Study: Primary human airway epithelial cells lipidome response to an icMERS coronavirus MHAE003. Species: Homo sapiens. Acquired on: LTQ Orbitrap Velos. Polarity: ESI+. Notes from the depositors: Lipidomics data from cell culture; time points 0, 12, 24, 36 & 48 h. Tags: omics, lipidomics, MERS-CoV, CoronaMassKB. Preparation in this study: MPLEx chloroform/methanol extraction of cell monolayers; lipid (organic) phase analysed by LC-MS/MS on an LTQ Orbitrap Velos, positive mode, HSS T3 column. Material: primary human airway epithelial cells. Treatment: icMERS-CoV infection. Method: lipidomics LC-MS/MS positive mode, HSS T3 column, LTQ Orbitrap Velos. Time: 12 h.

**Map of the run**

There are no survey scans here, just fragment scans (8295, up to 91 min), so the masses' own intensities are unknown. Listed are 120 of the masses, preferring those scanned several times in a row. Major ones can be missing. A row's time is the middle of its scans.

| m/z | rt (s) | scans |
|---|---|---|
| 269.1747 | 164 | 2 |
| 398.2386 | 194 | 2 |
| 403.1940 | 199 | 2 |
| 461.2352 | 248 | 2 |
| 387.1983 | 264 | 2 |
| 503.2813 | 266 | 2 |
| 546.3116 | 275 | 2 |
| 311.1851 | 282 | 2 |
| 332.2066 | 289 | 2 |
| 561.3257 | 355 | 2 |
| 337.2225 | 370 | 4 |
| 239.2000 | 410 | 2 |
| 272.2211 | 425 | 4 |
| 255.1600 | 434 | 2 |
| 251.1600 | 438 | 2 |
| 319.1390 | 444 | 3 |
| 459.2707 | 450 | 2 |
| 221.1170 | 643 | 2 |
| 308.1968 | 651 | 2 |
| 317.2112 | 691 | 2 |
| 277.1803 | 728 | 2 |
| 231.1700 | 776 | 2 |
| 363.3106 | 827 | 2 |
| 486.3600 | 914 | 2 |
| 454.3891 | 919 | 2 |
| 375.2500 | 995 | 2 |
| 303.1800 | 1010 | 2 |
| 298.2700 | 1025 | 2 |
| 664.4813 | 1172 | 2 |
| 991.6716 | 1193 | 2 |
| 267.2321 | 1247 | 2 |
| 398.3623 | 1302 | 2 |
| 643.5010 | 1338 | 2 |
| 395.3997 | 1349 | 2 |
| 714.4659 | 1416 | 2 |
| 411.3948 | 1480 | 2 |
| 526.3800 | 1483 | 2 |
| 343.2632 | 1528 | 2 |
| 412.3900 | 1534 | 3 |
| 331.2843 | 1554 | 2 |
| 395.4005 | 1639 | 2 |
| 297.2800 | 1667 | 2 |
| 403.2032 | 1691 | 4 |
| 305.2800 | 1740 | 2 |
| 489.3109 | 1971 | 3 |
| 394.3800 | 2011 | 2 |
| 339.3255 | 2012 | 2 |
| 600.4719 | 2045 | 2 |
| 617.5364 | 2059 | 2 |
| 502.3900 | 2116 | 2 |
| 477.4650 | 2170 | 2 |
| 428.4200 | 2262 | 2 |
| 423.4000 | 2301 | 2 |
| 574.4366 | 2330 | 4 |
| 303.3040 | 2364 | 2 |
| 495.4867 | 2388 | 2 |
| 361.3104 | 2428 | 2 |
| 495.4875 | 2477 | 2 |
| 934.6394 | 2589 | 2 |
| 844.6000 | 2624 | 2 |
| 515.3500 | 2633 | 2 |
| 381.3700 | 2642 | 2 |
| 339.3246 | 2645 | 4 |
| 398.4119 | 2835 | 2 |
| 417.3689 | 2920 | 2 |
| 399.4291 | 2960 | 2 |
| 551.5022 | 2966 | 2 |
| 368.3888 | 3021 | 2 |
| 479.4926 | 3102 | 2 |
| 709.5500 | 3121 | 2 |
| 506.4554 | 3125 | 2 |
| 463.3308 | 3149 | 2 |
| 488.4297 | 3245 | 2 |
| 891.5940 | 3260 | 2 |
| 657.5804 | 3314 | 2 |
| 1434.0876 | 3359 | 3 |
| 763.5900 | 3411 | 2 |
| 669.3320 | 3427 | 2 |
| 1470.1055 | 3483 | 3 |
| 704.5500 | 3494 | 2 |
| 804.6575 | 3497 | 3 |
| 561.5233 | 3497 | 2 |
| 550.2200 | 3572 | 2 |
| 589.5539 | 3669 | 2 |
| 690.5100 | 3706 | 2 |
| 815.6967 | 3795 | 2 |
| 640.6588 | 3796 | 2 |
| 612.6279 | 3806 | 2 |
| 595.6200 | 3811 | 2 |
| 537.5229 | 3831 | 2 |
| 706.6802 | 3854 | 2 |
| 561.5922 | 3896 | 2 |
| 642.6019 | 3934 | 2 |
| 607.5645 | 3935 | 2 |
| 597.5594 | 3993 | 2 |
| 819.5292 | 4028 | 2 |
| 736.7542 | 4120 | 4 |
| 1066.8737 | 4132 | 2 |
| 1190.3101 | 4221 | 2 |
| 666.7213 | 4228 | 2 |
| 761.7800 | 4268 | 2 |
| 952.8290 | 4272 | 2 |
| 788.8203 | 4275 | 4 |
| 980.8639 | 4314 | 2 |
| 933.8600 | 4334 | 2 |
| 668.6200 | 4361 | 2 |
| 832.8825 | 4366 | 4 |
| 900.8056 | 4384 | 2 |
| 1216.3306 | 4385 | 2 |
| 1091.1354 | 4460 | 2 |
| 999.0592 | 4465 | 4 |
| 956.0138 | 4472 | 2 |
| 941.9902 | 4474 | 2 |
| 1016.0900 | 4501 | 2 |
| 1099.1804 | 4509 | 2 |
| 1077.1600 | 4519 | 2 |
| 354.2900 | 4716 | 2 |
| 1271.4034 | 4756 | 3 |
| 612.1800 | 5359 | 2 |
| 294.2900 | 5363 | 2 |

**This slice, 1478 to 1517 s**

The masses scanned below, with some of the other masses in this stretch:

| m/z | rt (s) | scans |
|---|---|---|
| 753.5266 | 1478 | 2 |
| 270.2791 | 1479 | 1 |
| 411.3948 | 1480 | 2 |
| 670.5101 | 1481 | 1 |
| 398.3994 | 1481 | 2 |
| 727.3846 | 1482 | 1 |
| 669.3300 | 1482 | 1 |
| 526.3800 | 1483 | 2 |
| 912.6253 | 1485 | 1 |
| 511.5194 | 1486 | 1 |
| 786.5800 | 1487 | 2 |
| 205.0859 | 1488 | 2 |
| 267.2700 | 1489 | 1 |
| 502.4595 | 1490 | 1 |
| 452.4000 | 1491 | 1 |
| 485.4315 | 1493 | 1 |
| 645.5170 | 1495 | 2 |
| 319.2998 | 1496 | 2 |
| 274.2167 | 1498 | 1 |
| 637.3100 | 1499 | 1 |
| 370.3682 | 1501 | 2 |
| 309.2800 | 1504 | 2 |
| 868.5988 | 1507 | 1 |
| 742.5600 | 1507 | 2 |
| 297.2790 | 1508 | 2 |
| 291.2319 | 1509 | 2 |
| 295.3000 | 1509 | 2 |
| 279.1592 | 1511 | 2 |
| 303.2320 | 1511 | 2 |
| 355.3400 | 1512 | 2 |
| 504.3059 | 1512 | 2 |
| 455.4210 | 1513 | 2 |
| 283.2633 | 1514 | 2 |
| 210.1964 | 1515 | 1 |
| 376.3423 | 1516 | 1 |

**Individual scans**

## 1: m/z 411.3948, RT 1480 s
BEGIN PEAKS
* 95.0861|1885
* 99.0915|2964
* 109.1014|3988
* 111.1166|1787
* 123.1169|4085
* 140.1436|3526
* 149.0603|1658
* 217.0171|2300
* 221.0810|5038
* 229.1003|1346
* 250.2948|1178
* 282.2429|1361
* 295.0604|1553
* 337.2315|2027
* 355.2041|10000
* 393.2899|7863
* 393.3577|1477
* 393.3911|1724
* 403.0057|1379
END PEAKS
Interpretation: By mass alone: 140.1436 C9H18N+, 123.1169 C9H15+, 111.1166 C8H15+, 109.1014 C8H13+, 99.0915 C5H11N2+, 95.0861 C7H11+.

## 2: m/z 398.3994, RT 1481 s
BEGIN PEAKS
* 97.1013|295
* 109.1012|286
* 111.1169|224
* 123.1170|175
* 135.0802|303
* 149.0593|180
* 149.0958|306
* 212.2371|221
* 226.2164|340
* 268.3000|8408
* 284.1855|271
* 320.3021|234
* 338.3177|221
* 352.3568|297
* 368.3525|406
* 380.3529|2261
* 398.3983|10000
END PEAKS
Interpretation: Tentative composition C25H52NO2+. This scan alone may not settle the call.
Peak assignments: 226.2164: C14H28NO+; 268.3000: C18H38N+; 368.3525: C23H46NO2+ (C2H6 lost); 398.3983: precursor

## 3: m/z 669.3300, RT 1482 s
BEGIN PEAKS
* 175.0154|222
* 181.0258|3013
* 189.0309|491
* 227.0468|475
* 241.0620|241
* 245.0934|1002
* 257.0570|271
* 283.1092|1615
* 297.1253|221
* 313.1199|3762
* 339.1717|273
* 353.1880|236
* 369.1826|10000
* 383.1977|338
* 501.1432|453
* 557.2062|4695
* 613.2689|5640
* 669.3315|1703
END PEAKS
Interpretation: Formula candidates: C41H46N2NaO5+ 0.16. Precursor loses C4H8 to 613.2689.

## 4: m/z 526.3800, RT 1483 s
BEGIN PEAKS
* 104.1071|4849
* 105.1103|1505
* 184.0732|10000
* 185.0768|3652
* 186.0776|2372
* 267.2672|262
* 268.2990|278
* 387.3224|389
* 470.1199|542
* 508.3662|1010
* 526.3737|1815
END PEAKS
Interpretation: Tentative composition C26H55NO7P+. The selected precursor is its M+2 isotope peak.

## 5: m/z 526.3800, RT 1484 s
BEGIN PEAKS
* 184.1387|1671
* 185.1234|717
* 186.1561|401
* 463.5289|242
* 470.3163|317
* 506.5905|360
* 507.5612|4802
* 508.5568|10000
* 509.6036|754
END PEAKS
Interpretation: Tentative composition C26H55NO7P+. The selected precursor is its M+2 isotope peak.

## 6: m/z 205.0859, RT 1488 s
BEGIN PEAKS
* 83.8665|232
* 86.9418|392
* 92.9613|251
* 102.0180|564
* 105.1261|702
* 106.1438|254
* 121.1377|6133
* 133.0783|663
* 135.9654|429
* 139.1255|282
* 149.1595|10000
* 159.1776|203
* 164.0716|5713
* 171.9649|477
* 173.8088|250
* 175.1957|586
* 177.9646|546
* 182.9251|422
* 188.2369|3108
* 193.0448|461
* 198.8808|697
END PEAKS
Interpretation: The ion is C12H13O3+. This scan alone may not settle the call. Some main peaks are unassigned, so the spectrum may be mixed.

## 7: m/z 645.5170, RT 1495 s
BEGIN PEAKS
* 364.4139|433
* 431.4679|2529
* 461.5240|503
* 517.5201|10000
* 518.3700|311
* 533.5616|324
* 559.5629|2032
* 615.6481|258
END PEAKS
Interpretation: Likely inorganic or metal-containing ion.

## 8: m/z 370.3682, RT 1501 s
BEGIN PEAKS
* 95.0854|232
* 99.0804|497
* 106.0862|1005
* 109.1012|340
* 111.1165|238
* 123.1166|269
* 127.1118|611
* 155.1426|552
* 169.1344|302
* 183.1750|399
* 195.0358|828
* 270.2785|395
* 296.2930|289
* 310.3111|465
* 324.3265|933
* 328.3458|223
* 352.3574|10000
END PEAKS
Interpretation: Tentatively 3-hydroxyoctadecanoyl amylamine, CCCCCCCCCCCCCCCC(O)CC(=O)NCCCCC or a related isomer (C23H47NO2, [M+H]+).
Peak assignments: 99.0804: C6H11O+; 106.0862: C4H12NO2+; 127.1118: C8H15O+; 155.1426: C10H19O+; 310.3111: C20H40NO+ (C3H8O lost); 324.3265: C21H42NO+ (C2H6O lost); 352.3574: C23H46NO+ (H2O lost)

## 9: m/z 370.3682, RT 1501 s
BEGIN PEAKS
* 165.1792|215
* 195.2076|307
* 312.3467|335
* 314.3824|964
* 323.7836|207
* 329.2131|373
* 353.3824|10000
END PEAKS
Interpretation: Tentative composition C23H48NO2+. This scan alone may not settle the call. Some main peaks are unassigned, so the spectrum may be mixed.

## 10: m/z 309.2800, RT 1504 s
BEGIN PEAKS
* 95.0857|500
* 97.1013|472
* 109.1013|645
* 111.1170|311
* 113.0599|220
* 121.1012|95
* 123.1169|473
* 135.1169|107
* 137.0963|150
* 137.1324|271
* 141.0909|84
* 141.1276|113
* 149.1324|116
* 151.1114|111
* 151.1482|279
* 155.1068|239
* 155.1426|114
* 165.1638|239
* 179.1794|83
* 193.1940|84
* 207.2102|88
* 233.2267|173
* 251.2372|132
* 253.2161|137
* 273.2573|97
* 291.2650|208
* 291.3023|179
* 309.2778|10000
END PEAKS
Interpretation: The ion is C20H37O2+.
Peak assignments: 95.0857: C7H11+; 97.1013: C7H13+; 109.1013: C8H13+; 111.1170: C8H15+; 113.0599: C6H9O2+; 121.1012: C9H13+; 123.1169: C9H15+; 135.1169: C10H15+; 137.0963: C9H13O+; 137.1324: C10H17+; 141.0909: C8H13O2+; 141.1276: C9H17O+; 149.1324: C11H17+; 151.1114: C10H15O+; 151.1482: C11H19+; 155.1068: C9H15O2+; 155.1426: C10H19O+; 165.1638: C12H21+; 179.1794: C13H23+; 193.1940: C14H25+; 207.2102: C15H27+; 233.2267: C17H29+ (C3H8O2 lost); 251.2372: C17H31O+ (C3H6O lost); 253.2161: C16H29O2+ (C4H8 lost); 273.2573: C20H33+ (2 H2O lost); 309.2778: precursor

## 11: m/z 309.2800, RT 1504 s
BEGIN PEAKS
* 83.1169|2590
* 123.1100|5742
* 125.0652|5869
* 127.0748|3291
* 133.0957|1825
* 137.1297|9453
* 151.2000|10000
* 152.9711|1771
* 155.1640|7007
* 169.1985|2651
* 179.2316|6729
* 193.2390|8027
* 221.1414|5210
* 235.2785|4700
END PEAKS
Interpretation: The ion is C20H37O2+. This scan alone may not settle the call. Some main peaks are unassigned, so the spectrum may be mixed.

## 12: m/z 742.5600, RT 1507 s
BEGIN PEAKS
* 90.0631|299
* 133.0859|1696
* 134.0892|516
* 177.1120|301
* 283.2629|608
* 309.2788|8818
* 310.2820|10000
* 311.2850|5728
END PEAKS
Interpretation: Tentative composition C38H78NO12+. The selected precursor is its M+2 isotope peak.

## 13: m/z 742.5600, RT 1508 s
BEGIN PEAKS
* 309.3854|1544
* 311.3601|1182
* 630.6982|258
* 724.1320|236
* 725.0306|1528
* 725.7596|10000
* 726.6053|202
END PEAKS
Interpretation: Tentative composition C38H78NO12+. The selected precursor is its M+2 isotope peak.

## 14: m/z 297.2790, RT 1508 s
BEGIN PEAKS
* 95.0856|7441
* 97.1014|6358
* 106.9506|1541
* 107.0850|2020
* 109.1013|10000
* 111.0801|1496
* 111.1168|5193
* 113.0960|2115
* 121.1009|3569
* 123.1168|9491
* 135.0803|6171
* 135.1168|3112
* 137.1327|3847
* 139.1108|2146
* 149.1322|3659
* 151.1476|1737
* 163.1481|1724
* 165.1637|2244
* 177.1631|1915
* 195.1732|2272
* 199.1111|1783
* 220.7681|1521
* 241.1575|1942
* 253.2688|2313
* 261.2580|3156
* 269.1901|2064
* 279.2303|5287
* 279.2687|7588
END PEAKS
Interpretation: The ion is C19H37O2+.
Peak assignments: 95.0856: C7H11+; 97.1014: C7H13+; 107.0850: C8H11+; 109.1013: C8H13+; 111.0801: C7H11O+; 111.1168: C8H15+; 113.0960: C7H13O+; 121.1009: C9H13+; 123.1168: C9H15+; 135.1168: C10H15+; 137.1327: C10H17+; 139.1108: C9H15O+; 149.1322: C11H17+; 151.1476: C11H19+; 163.1481: C12H19+; 165.1637: C12H21+; 261.2580: C19H33+ (2 H2O lost); 279.2687: C19H35O+ (H2O lost)

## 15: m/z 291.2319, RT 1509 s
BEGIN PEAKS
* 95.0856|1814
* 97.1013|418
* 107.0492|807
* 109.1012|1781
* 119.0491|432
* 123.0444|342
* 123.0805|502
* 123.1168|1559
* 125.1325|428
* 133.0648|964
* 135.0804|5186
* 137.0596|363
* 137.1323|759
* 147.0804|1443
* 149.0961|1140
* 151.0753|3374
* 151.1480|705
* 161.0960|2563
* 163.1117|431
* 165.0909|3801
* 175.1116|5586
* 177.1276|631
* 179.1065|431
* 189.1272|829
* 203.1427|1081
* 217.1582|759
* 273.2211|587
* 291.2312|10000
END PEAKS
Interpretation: Ion C19H31O2+, likely [M+H]+ of C19H30O2; structure open.
Peak assignments: 95.0856: C7H11+; 97.1013: C7H13+; 107.0492: C7H7O+; 109.1012: C8H13+; 119.0491: C8H7O+; 123.0444: C7H7O2+; 123.0805: C8H11O+; 123.1168: C9H15+; 125.1325: C9H17+; 133.0648: C9H9O+; 135.0804: C9H11O+; 137.0596: C8H9O2+; 137.1323: C10H17+; 147.0804: C10H11O+; 149.0961: C10H13O+; 151.0753: C9H11O2+; 151.1480: C11H19+; 161.0960: C11H13O+; 163.1117: C11H15O+; 165.0909: C10H13O2+; 175.1116: C12H15O+; 177.1276: C12H17O+; 179.1065: C11H15O2+; 189.1272: C13H17O+; 203.1427: C14H19O+ (C5H12O lost); 217.1582: C15H21O+ (C4H10O lost); 273.2211: C19H29O+ (H2O lost); 291.2312: precursor

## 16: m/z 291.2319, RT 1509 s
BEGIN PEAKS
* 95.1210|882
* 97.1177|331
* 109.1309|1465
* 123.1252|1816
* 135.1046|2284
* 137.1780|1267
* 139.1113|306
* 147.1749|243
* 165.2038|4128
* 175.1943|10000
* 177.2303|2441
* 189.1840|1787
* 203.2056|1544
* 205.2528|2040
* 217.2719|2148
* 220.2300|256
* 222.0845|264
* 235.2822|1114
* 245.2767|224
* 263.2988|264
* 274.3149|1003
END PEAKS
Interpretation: The ion is C19H31O2+. This scan alone may not settle the call. Some main peaks are unassigned, so the spectrum may be mixed.

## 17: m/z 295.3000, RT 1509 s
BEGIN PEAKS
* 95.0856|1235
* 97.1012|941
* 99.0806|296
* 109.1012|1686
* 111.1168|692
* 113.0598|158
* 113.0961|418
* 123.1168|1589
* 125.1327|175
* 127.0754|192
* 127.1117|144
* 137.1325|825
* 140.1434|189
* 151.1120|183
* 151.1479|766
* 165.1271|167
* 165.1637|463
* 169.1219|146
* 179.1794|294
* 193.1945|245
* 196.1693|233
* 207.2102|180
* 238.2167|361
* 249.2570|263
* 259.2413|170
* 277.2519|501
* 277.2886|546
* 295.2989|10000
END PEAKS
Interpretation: Tentative composition C20H39O+.
Peak assignments: 95.0856: C7H11+; 97.1012: C7H13+; 99.0806: C6H11O+; 109.1012: C8H13+; 111.1168: C8H15+; 113.0961: C7H13O+; 123.1168: C9H15+; 125.1327: C9H17+; 127.1117: C8H15O+; 137.1325: C10H17+; 151.1479: C11H19+; 165.1637: C12H21+; 179.1794: C13H23+; 193.1945: C14H25+; 207.2102: C15H27+ (C5H12O lost); 249.2570: C18H33+ (C2H6O lost); 277.2886: C20H37+ (H2O lost); 295.2989: precursor

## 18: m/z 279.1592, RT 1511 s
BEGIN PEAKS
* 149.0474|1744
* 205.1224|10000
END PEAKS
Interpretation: Tentative composition C16H23O4+.
Peak assignments: 205.1224: C13H17O2+ (C3H6O2 lost)

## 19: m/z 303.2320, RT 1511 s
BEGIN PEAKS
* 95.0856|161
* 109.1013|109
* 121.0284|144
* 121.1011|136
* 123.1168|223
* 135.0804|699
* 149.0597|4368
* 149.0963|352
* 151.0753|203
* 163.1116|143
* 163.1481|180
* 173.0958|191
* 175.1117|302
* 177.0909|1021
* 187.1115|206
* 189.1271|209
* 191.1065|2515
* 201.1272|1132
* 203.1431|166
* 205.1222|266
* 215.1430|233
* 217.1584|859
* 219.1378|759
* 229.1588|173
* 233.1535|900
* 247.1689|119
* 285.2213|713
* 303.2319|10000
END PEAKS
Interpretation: The ion is C20H31O2+.
Peak assignments: 123.1168: C9H15+; 135.0804: C9H11O+; 149.0597: C9H9O2+; 149.0963: C10H13O+; 151.0753: C9H11O2+; 163.1481: C12H19+; 173.0958: C12H13O+; 175.1117: C12H15O+; 177.0909: C11H13O2+; 187.1115: C13H15O+; 189.1271: C13H17O+; 191.1065: C12H15O2+; 201.1272: C14H17O+; 205.1222: C13H17O2+ (C7H14 lost); 215.1430: C15H19O+ (C5H12O lost); 217.1584: C15H21O+ (C5H10O lost); 219.1378: C14H19O2+ (C6H12 lost); 233.1535: C15H21O2+ (C5H10 lost); 285.2213: C20H29O+ (H2O lost); 303.2319: precursor

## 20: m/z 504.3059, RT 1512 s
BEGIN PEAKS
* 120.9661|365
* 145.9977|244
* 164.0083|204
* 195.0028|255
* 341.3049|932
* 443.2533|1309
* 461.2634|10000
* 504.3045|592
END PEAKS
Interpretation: Lipid LPE 18:0 (C23H48NO7P, [M+Na]+), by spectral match. Compound class: lysophosphatidylethanolamine.
Peak assignments: 145.9977: C2H6NNaO3P+; 164.0083: C2H8NNaO4P+; 195.0028: C3H9NaO6P+; 341.3049: C21H41O3+; 443.2533: C21H41NaO6P+ (C2H7NO lost); 461.2634: C21H43NaO7P+ (C2H5N lost); 504.3045: precursor

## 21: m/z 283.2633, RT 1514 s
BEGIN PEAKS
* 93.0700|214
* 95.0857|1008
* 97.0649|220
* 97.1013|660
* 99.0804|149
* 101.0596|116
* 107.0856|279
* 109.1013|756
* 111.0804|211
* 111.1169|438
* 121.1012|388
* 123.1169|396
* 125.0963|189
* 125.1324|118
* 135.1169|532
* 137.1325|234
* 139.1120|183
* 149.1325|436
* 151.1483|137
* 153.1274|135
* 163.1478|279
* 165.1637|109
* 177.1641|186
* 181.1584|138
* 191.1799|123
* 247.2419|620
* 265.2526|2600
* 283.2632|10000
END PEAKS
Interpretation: Ion C18H35O2+, likely [M+H]+ of C18H34O2; structure open.
Peak assignments: 93.0700: C7H9+; 95.0857: C7H11+; 97.0649: C6H9O+; 97.1013: C7H13+; 99.0804: C6H11O+; 101.0596: C5H9O2+; 107.0856: C8H11+; 109.1013: C8H13+; 111.0804: C7H11O+; 111.1169: C8H15+; 121.1012: C9H13+; 123.1169: C9H15+; 125.0963: C8H13O+; 125.1324: C9H17+; 135.1169: C10H15+; 137.1325: C10H17+; 139.1120: C9H15O+; 149.1325: C11H17+; 151.1483: C11H19+; 153.1274: C10H17O+; 165.1637: C12H21+; 181.1584: C12H21O+; 247.2419: C18H31+ (2 H2O lost); 265.2526: C18H33O+ (H2O lost); 283.2632: precursor

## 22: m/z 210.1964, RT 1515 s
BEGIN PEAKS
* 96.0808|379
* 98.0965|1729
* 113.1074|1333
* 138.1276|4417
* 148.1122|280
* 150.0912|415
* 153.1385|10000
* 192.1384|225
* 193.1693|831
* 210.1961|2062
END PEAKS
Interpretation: Ion C12H24N3+, likely [M+H]+ of C12H23N3; structure open.
Peak assignments: 98.0965: C6H12N+; 113.1074: C6H13N2+ (C6H11N lost); 138.1276: C9H16N+ (C3H8N2 lost); 153.1385: C9H17N2+ (C3H7N lost); 193.1693: C12H21N2+ (NH3 lost); 210.1961: precursor

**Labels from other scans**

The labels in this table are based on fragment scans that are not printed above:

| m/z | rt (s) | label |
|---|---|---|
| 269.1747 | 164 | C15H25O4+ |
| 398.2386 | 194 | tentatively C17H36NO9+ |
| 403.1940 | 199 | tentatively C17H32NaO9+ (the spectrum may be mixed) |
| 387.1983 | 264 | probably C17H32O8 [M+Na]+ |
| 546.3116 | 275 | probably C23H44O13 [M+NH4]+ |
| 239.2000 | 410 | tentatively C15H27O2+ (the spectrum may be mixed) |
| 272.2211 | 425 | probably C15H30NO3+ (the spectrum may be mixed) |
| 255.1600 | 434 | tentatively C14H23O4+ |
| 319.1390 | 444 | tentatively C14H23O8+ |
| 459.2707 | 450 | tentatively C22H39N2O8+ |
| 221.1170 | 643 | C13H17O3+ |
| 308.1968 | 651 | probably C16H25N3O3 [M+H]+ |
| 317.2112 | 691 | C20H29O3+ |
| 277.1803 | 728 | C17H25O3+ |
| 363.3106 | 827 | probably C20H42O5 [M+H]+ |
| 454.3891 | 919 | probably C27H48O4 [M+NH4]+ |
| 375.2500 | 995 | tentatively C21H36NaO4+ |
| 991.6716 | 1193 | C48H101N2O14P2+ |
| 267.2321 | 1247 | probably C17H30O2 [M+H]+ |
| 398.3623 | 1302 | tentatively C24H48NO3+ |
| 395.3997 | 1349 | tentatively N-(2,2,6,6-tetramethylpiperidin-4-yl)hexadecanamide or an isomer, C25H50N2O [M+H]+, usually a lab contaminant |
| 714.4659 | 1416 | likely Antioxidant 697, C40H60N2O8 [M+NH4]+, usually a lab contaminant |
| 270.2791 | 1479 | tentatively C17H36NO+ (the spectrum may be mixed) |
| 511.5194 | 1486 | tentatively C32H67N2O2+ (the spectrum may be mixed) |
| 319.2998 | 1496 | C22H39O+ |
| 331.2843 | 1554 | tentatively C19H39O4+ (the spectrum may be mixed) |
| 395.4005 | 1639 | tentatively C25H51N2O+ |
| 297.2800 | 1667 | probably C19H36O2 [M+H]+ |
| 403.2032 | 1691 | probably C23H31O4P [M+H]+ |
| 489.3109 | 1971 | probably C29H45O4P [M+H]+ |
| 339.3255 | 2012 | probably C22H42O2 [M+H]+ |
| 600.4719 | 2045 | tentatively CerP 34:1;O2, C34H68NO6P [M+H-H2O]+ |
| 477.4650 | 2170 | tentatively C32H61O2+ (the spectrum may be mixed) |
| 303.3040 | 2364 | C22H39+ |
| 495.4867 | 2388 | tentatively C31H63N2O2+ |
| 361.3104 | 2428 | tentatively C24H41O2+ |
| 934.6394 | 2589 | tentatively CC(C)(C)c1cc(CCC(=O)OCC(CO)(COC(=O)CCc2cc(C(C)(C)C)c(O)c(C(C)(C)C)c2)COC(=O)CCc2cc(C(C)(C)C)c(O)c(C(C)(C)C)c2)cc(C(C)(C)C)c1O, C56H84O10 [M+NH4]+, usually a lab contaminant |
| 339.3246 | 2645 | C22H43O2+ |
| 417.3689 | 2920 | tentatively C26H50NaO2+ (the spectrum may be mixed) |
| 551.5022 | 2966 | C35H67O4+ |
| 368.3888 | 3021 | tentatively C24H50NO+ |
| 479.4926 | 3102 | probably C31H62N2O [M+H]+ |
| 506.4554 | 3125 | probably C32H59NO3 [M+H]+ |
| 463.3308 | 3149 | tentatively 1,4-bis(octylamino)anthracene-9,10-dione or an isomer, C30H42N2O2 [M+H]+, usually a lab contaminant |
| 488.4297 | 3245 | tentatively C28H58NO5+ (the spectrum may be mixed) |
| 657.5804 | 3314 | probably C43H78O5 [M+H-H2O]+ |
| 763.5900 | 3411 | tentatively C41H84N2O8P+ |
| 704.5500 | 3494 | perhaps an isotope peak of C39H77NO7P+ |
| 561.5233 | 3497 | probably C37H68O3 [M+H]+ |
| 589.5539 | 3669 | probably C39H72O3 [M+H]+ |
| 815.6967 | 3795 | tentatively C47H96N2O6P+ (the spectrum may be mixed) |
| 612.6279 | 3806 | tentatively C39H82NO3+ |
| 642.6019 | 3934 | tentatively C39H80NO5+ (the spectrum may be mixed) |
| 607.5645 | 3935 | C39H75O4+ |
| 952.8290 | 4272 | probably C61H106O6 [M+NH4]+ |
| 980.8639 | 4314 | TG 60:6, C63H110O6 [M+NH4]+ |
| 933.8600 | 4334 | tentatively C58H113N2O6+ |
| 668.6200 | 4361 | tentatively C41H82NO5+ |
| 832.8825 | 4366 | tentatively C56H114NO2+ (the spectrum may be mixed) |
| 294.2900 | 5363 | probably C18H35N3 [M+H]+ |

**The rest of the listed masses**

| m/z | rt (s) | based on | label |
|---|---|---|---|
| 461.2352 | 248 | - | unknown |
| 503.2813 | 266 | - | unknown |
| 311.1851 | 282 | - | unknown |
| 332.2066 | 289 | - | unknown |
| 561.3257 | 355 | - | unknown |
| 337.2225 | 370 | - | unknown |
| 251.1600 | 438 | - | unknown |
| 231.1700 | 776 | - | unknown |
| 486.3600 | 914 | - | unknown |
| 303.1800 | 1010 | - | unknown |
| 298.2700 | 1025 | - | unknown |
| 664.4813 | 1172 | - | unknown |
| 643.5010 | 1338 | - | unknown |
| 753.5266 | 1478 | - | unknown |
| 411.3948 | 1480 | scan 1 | unknown |
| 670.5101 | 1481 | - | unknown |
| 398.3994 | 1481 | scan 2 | tentatively C25H52NO2+ |
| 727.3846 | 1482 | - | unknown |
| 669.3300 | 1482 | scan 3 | unknown |
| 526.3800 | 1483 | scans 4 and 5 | perhaps an isotope peak of C26H55NO7P+ |
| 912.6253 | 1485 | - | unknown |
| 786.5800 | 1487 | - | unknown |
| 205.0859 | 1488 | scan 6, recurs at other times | probably C12H13O3+ (the spectrum may be mixed) (perhaps background, or a peak's tail) |
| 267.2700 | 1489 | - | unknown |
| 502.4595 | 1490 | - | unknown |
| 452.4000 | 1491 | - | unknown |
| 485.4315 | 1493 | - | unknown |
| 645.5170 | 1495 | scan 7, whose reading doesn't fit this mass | unknown |
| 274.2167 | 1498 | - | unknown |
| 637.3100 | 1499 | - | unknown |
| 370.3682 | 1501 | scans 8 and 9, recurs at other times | tentatively 3-hydroxyoctadecanoyl amylamine or an isomer, C23H47NO2 [M+H]+ (perhaps background, or a peak's tail) |
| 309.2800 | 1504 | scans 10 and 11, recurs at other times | C20H37O2+ (perhaps background, or a peak's tail) |
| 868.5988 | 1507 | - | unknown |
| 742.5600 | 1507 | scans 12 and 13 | perhaps an isotope peak of C38H78NO12+ |
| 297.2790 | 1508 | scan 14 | C19H37O2+ |
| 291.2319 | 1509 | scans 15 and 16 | probably C19H30O2 [M+H]+ |
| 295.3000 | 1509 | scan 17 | tentatively C20H39O+ |
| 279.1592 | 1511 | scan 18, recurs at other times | tentatively C16H23O4+ (perhaps background, or a peak's tail) |
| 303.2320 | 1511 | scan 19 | C20H31O2+ |
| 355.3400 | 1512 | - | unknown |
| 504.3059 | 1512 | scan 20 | putatively LPE 18:0, C23H48NO7P [M+Na]+ |
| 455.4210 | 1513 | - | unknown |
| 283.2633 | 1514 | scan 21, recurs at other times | probably C18H34O2 [M+H]+ (perhaps background, or a peak's tail) |
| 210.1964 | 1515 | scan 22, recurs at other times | probably C12H23N3 [M+H]+ (perhaps background, or a peak's tail) |
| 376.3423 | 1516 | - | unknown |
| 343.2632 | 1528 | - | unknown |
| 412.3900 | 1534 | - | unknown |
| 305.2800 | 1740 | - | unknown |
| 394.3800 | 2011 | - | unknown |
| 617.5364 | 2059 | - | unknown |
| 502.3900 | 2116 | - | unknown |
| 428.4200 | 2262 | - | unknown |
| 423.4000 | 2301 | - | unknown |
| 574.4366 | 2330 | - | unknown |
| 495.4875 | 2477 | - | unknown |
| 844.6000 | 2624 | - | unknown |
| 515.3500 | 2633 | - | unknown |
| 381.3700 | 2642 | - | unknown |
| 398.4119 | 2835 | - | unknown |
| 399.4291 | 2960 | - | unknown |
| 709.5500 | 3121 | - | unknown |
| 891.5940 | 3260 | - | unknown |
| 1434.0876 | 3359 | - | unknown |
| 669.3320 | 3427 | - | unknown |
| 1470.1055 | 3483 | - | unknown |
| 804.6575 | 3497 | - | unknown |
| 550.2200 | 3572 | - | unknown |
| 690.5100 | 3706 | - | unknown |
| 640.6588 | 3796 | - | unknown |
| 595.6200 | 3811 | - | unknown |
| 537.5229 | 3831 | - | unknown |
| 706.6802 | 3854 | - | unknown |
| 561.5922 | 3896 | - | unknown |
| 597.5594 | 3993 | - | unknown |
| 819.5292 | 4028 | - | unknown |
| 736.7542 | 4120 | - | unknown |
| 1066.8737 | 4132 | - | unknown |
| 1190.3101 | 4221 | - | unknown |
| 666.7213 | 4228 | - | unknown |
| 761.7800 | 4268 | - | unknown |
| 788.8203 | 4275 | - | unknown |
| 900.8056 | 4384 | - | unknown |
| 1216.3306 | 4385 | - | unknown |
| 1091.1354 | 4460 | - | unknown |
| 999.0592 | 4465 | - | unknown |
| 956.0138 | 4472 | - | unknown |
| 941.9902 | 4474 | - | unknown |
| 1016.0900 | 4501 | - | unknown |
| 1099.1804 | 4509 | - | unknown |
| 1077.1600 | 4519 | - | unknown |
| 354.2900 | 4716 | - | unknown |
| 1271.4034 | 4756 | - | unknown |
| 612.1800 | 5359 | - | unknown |